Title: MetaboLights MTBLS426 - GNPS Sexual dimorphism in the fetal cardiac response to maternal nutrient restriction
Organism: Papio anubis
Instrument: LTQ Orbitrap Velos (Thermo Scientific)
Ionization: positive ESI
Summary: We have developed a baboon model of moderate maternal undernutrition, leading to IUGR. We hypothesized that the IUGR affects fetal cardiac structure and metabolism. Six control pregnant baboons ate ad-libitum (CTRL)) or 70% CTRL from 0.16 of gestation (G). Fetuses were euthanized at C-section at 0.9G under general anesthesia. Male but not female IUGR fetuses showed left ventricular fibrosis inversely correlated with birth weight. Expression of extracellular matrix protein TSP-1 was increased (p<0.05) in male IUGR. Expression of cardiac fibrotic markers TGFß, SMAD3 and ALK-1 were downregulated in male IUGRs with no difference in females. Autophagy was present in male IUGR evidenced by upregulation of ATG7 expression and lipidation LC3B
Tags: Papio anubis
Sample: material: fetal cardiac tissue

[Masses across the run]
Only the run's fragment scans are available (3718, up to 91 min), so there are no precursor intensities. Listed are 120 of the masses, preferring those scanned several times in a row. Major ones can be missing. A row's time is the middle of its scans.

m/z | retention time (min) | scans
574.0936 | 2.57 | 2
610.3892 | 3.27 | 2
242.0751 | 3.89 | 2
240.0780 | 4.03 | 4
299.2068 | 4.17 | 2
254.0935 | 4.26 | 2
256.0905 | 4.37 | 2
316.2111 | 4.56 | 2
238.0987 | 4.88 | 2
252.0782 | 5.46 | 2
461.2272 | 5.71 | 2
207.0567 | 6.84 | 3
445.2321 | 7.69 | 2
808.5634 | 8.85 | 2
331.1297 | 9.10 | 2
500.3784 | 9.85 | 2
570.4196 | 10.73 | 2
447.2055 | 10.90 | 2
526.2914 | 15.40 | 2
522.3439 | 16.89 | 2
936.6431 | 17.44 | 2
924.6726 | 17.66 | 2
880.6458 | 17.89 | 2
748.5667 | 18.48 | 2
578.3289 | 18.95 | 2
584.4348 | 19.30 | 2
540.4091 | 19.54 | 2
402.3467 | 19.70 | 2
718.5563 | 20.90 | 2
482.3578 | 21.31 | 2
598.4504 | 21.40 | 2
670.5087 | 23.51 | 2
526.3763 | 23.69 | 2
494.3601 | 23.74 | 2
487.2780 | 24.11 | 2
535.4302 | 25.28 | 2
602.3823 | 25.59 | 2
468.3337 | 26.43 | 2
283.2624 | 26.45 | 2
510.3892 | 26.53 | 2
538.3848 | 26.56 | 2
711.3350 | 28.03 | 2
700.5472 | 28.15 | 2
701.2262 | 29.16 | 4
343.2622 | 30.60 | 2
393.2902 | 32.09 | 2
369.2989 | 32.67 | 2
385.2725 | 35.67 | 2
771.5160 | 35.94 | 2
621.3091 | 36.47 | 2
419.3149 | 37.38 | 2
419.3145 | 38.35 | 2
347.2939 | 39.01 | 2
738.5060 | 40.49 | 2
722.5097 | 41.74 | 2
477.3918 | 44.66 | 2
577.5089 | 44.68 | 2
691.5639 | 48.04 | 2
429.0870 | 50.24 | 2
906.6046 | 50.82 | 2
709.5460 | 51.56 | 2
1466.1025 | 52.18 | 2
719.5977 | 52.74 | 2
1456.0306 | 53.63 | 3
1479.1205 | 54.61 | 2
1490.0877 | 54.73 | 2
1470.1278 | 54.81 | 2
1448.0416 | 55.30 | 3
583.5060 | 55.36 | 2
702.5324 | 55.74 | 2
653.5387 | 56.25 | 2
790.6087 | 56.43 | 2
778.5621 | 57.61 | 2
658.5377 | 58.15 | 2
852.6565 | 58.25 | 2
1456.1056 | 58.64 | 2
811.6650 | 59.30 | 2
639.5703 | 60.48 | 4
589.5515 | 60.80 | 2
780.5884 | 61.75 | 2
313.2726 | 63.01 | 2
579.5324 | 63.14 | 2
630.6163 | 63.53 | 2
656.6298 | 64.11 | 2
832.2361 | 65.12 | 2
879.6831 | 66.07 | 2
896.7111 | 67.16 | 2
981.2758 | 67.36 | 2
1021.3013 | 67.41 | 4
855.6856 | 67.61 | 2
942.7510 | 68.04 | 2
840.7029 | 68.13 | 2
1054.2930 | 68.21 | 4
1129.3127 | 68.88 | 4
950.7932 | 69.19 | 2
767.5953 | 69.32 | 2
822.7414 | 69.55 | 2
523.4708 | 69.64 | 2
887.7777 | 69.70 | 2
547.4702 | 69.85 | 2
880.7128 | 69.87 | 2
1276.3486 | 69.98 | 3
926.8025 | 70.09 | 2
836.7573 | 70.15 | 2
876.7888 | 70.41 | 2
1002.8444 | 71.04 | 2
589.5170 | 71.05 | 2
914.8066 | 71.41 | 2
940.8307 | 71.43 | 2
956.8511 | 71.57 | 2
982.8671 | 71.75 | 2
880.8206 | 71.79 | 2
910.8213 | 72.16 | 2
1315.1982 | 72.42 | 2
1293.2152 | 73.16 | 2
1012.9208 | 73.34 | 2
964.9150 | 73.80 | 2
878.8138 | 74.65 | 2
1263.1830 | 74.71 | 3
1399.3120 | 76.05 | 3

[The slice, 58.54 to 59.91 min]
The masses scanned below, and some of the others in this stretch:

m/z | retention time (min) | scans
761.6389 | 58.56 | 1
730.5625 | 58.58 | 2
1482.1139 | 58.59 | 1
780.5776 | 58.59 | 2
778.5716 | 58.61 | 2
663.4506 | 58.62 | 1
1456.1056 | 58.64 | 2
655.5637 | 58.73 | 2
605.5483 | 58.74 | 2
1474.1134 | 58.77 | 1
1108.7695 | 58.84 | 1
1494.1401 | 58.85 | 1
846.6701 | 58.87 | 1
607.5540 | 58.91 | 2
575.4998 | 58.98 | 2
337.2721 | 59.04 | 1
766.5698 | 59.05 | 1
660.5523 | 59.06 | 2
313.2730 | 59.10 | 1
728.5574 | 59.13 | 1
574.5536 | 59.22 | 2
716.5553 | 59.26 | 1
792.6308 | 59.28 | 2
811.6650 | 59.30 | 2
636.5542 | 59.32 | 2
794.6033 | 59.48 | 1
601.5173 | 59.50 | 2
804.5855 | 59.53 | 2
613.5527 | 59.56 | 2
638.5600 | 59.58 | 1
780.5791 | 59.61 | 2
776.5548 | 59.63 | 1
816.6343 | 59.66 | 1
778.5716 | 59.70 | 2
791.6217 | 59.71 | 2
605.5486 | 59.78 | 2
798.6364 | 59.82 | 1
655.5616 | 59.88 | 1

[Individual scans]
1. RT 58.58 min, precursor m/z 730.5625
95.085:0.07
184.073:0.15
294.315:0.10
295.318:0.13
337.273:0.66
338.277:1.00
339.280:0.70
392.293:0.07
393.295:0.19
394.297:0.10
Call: By mass alone: 95.085 C7H11+.

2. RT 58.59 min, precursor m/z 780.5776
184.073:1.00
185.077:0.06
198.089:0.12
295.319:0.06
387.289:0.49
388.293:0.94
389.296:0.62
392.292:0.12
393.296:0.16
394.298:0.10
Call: Best ion formula, uncertain: C45H81NO7P+. What was isolated is the M+2 isotope of that ion. (p = 0.73)

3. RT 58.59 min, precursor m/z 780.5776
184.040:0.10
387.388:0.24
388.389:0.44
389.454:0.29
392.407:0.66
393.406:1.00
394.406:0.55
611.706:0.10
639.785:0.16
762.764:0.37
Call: Best ion formula, uncertain: C45H81NO7P+. What was isolated is the M+2 isotope of that ion.

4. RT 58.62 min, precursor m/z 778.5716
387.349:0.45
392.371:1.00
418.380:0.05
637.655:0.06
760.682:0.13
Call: The ion is C45H81NO7P+. A better scan would help confirm this. Much of the strong signal is not assigned to this ion.

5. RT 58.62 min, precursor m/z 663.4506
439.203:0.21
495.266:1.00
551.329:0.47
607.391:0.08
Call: Putatively Tris(2,4-di-tert-butylphenyl)phosphate (C42H63O4P, [M+H]+): CC(C)(C)c1ccc(OP(=O)(Oc2ccc(C(C)(C)C)cc2C(C)(C)C)Oc2ccc(C(C)(C)C)cc2C(C)(C)C)c(C(C)(C)C)c1.
Peaks: 607.391: C38H56O4P+ (loss of C4H8); 551.329: C34H48O4P+ (loss of C8H16); 495.266: C30H40O4P+ (loss of C12H24); 439.203: C26H32O4P+

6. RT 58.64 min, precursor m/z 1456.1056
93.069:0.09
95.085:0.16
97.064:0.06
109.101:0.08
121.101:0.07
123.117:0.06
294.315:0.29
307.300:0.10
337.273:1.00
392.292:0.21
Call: By mass alone: 123.117 C9H15+, 121.101 C9H13+, 109.101 C8H13+, 95.085 C7H11+, 93.069 C7H9+.

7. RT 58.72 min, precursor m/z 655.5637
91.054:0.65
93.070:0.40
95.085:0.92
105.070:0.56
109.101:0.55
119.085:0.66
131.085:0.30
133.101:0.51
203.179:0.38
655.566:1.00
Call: Ion C43H75O4+, likely [M+H-H2O]+ of C43H76O5; structure open. (p = 0.97). Likely class: Glycerolipids.
Peaks: 655.566: precursor; 203.179: C15H23+; 133.101: C10H13+; 131.085: C10H11+; 119.085: C9H11+; 109.101: C8H13+; 105.070: C8H9+; 95.085: C7H11+; 93.070: C7H9+; 91.054: C7H7+

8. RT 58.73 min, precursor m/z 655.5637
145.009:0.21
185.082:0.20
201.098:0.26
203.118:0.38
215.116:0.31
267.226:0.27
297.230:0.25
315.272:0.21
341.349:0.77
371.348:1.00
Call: The ion is C43H75O4+. A better scan would help confirm this. Much of the strong signal is not assigned to this ion.

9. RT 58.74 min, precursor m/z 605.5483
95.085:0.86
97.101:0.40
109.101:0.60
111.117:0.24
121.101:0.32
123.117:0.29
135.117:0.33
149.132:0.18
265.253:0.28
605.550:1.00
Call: Ion C39H73O4+, likely [M+H-H2O]+ of C39H74O5; structure open. (p = 0.95). Likely class: Glycerolipids.
Peaks: 605.550: precursor; 265.253: C18H33O+; 149.132: C11H17+; 135.117: C10H15+; 123.117: C9H15+; 121.101: C9H13+; 111.117: C8H15+; 109.101: C8H13+; 97.101: C7H13+; 95.085: C7H11+

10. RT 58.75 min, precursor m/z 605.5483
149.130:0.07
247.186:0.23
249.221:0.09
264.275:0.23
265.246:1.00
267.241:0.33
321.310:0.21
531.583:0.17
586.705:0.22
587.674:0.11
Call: Best ion formula, uncertain: C39H73O4+. Much of the strong signal is not assigned to this ion.

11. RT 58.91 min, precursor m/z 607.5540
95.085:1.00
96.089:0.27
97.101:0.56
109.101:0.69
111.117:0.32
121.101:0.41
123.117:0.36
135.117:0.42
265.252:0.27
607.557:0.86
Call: Tentative formulas, best first: C41H71N2O+ 0.18. By mass alone: 135.117 C10H15+, 123.117 C9H15+, 121.101 C9H13+, 111.117 C8H15+, 109.101 C8H13+, 97.101 C7H13+, 95.085 C7H11+.

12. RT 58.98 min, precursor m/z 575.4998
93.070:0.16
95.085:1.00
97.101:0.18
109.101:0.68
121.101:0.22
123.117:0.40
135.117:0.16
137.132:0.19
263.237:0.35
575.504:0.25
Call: Ion C37H67O4+, likely [M+H-H2O]+ of C37H68O5; structure open. (p = 0.95). Likely class: Glycerolipids.
Peaks: 575.504: precursor; 263.237: C18H31O+; 137.132: C10H17+; 135.117: C10H15+; 123.117: C9H15+; 121.101: C9H13+; 109.101: C8H13+; 97.101: C7H13+; 95.085: C7H11+; 93.070: C7H9+

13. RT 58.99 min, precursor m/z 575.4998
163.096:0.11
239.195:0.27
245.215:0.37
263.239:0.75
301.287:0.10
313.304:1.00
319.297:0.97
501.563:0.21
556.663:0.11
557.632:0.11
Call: The ion is C37H67O4+. A better scan would help confirm this.

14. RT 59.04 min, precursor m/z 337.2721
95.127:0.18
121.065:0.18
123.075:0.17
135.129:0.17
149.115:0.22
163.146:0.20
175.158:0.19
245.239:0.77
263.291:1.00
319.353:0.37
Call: Best ion formula, uncertain: C21H37O3+. A better scan would help confirm this. Much of the strong signal is not assigned to this ion.

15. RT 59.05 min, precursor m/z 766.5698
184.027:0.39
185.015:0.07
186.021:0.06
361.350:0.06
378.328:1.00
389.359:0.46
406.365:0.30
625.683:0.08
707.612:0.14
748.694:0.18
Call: The ion is C44H81NO7P+. A better scan would help confirm this.

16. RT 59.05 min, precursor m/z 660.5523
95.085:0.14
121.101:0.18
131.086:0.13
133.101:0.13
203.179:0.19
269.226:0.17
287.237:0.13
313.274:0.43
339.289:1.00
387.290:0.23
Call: [M+NH4]+ of DG 38:5, C41H70O5 (rule-based lipid annotation).
Peaks: 387.290: C25H39O3+; 339.289: C21H39O3+; 313.274: C19H37O3+; 287.237: C20H31O+; 269.226: C20H29+; 203.179: C15H23+; 133.101: C10H13+; 131.086: C10H11+; 121.101: C9H13+; 95.085: C7H11+

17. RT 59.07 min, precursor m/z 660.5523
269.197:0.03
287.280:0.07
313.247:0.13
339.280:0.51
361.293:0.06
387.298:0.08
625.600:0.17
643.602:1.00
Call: The ion is C41H74NO5+. A better scan would help confirm this. Much of the strong signal is not assigned to this ion.

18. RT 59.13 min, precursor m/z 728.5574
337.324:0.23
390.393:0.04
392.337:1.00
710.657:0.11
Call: Best ion formula, uncertain: C41H79NO7P+. A better scan would help confirm this.

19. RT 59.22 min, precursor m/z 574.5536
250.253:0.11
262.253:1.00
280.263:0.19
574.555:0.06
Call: The ion is C38H72NO2+. (p = 1.00).
Peaks: 574.555: precursor; 280.263: C18H34NO+; 262.253: C18H32N+; 250.253: C17H32N+

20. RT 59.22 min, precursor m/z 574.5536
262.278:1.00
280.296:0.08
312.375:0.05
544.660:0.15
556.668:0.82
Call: The ion is C38H72NO2+. A better scan would help confirm this. Much of the strong signal is not assigned to this ion.

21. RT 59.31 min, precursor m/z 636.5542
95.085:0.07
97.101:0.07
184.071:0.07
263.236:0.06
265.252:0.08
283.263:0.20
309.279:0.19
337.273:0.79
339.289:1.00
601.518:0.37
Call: The fragments point to diacylglycerol: DG 18:1_18:2, C39H70O5, [M+NH4]+.
Peaks: 601.518: C39H69O4+ (loss of H2O + NH3); 339.289: C21H39O3+; 337.273: C21H37O3+; 309.279: C20H37O2+; 283.263: C18H35O2+; 265.252: C18H33O+; 263.236: C18H31O+; 97.101: C7H13+; 95.085: C7H11+

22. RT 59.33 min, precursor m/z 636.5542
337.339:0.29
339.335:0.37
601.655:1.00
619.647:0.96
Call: Reads as inorganic or metal-containing ion. (p = 0.80)

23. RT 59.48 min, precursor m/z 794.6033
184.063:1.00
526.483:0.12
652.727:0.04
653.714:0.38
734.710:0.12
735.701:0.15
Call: Best ion formula, uncertain: C46H85NO7P+. A better scan would help confirm this.

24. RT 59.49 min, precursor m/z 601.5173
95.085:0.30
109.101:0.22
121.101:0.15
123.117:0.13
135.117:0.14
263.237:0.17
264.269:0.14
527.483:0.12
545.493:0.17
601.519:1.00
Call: Ion C39H69O4+, likely [M+H-H2O]+ of C39H70O5; structure open. (p = 0.84).
Peaks: 601.519: precursor; 545.493: C36H65O3+ (loss of C3H4O); 527.483: C36H63O2+ (loss of C3H6O2); 263.237: C18H31O+; 135.117: C10H15+; 123.117: C9H15+; 121.101: C9H13+; 109.101: C8H13+; 95.085: C7H11+

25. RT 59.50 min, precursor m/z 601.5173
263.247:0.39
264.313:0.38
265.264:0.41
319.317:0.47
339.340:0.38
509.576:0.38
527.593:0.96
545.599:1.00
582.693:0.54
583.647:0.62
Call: Best ion formula, uncertain: C39H69O4+. Much of the strong signal is not assigned to this ion.

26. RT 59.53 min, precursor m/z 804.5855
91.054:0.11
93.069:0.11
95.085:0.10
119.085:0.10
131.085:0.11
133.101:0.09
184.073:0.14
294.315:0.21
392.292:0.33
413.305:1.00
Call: The ion is C47H83NO7P+. (p = 0.98). Likely class: Glycerophospholipids.
Peaks: 413.305: C27H41O3+; 294.315: C20H40N+; 184.073: C5H15NO4P+; 133.101: C10H13+; 131.085: C10H11+; 119.085: C9H11+; 95.085: C7H11+; 93.069: C7H9+; 91.054: C7H7+

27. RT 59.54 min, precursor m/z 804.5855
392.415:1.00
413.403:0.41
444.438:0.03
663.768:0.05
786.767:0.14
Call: The ion is C47H83NO7P+. A better scan would help confirm this. Much of the strong signal is not assigned to this ion.

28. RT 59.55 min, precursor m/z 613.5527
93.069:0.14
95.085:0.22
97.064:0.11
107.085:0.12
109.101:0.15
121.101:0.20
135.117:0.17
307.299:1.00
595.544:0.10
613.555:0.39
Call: Formula C41H72O3 ([M+H]+), rings plus double bonds: 6. No structure assigned.
Peaks: 613.555: precursor; 595.544: C41H71O2+ (loss of H2O); 307.299: C21H39O+; 135.117: C10H15+; 121.101: C9H13+; 109.101: C8H13+; 107.085: C8H11+; 97.064: C6H9O+; 95.085: C7H11+; 93.069: C7H9+

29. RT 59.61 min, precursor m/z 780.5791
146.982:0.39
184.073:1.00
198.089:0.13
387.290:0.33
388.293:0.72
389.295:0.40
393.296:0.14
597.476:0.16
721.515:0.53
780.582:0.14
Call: Best ion formula, uncertain: C45H81NO7P+. What was isolated is the M+2 isotope of that ion. (p = 0.83)

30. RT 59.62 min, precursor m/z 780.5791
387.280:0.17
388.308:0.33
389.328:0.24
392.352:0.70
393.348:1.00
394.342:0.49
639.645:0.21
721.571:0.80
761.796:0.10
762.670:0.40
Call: The ion is C45H81NO7P+. (p = 0.92) Likely class: Glycerophospholipids. What was isolated is the M+2 isotope of that ion.

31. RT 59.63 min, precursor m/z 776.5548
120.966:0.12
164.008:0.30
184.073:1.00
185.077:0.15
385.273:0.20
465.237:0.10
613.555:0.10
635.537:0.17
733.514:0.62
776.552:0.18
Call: Best ion formula, uncertain: C43H80NNaO7P+. (p = 0.85). Likely class: Glycerophospholipids. Another ion of the same compound would help confirm this.
Peaks: 776.552: precursor; 733.514: C41H75NaO7P+ (loss of C2H5N); 465.237: C23H39NaO6P+; 385.273: C25H37O3+; 164.008: C2H8NNaO4P+

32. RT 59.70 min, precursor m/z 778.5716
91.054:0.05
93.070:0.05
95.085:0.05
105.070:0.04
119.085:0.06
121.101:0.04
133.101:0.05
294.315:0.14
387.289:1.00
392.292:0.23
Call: The ion is C45H81NO7P+. (p = 1.00).
Peaks: 387.289: C25H39O3+; 294.315: C20H40N+; 133.101: C10H13+; 121.101: C9H13+; 119.085: C9H11+; 105.070: C8H9+; 95.085: C7H11+; 93.070: C7H9+; 91.054: C7H7+

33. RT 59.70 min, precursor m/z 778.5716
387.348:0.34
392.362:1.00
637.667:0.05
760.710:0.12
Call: The ion is C45H81NO7P+. A better scan would help confirm this.

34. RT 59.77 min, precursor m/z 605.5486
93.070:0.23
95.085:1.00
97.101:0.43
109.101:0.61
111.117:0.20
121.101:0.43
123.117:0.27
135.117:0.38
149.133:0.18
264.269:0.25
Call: Ion C39H73O4+, likely [M+H-H2O]+ of C39H74O5; structure open. (p = 0.93).
Peaks: 149.133: C11H17+; 135.117: C10H15+; 123.117: C9H15+; 121.101: C9H13+; 111.117: C8H15+; 109.101: C8H13+; 97.101: C7H13+; 95.085: C7H11+; 93.070: C7H9+

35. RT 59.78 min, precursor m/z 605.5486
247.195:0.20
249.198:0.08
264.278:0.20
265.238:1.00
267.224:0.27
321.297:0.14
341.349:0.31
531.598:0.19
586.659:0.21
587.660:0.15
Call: The ion is C39H73O4+. A better scan would help confirm this. Much of the strong signal is not assigned to this ion.

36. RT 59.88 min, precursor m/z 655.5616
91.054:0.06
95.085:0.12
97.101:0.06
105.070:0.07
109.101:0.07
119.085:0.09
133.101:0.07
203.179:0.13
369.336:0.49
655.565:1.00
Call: Best ion formula, uncertain: C43H75O4+. (p = 0.52).
Peaks: 655.565: precursor; 369.336: C23H45O3+; 203.179: C15H23+; 133.101: C10H13+; 119.085: C9H11+; 109.101: C8H13+; 105.070: C8H9+; 97.101: C7H13+; 95.085: C7H11+; 91.054: C7H7+

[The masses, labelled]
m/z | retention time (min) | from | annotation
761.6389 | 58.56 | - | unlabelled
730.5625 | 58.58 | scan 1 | unlabelled
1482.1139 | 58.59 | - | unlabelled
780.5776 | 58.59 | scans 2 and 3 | perhaps an isotope peak of C45H81NO7P+
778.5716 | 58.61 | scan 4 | probably C45H81NO7P+ (the spectrum may be mixed)
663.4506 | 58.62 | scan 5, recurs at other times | putatively Tris(2,4-di-tert-butylphenyl)phosphate, C42H63O4P [M+H]+, usually a lab contaminant (perhaps background, or a peak's tail)
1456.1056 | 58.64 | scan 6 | unlabelled
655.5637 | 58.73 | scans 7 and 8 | probably C43H76O5 [M+H-H2O]+
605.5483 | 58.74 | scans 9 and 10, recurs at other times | probably C39H74O5 [M+H-H2O]+ (perhaps background, or a peak's tail)
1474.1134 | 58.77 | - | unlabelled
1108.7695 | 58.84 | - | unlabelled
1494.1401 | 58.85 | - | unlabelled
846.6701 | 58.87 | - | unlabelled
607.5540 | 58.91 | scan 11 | unlabelled
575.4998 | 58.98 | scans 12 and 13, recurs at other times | probably C37H68O5 [M+H-H2O]+ (perhaps background, or a peak's tail)
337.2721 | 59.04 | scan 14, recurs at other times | tentatively C21H37O3+ (the spectrum may be mixed) (perhaps background, or a peak's tail)
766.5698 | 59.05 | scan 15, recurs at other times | probably C44H81NO7P+ (perhaps background, or a peak's tail)
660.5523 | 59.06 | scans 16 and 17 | DG 38:5, C41H70O5 [M+NH4]+
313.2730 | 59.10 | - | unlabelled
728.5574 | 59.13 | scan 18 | tentatively C41H79NO7P+
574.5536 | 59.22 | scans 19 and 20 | C38H72NO2+
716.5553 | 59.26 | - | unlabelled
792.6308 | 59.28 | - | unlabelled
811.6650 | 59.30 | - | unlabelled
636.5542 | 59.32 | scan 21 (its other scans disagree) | DG 18:1_18:2, C39H70O5 [M+NH4]+
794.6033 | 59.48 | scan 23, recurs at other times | tentatively C46H85NO7P+ (perhaps background, or a peak's tail)
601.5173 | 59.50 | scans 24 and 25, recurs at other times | probably C39H70O5 [M+H-H2O]+ (perhaps background, or a peak's tail)
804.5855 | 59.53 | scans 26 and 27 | C47H83NO7P+
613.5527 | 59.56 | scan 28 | probably C41H72O3 [M+H]+
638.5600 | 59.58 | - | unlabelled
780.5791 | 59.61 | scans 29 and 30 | perhaps an isotope peak of C45H81NO7P+
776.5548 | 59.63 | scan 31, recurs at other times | tentatively C43H80NNaO7P+ (perhaps background, or a peak's tail)
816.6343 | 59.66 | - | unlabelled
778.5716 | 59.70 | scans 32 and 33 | C45H81NO7P+
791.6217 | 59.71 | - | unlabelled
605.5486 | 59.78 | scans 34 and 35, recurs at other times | probably C39H74O5 [M+H-H2O]+ (perhaps background, or a peak's tail)
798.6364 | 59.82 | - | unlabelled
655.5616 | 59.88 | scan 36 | tentatively C43H75O4+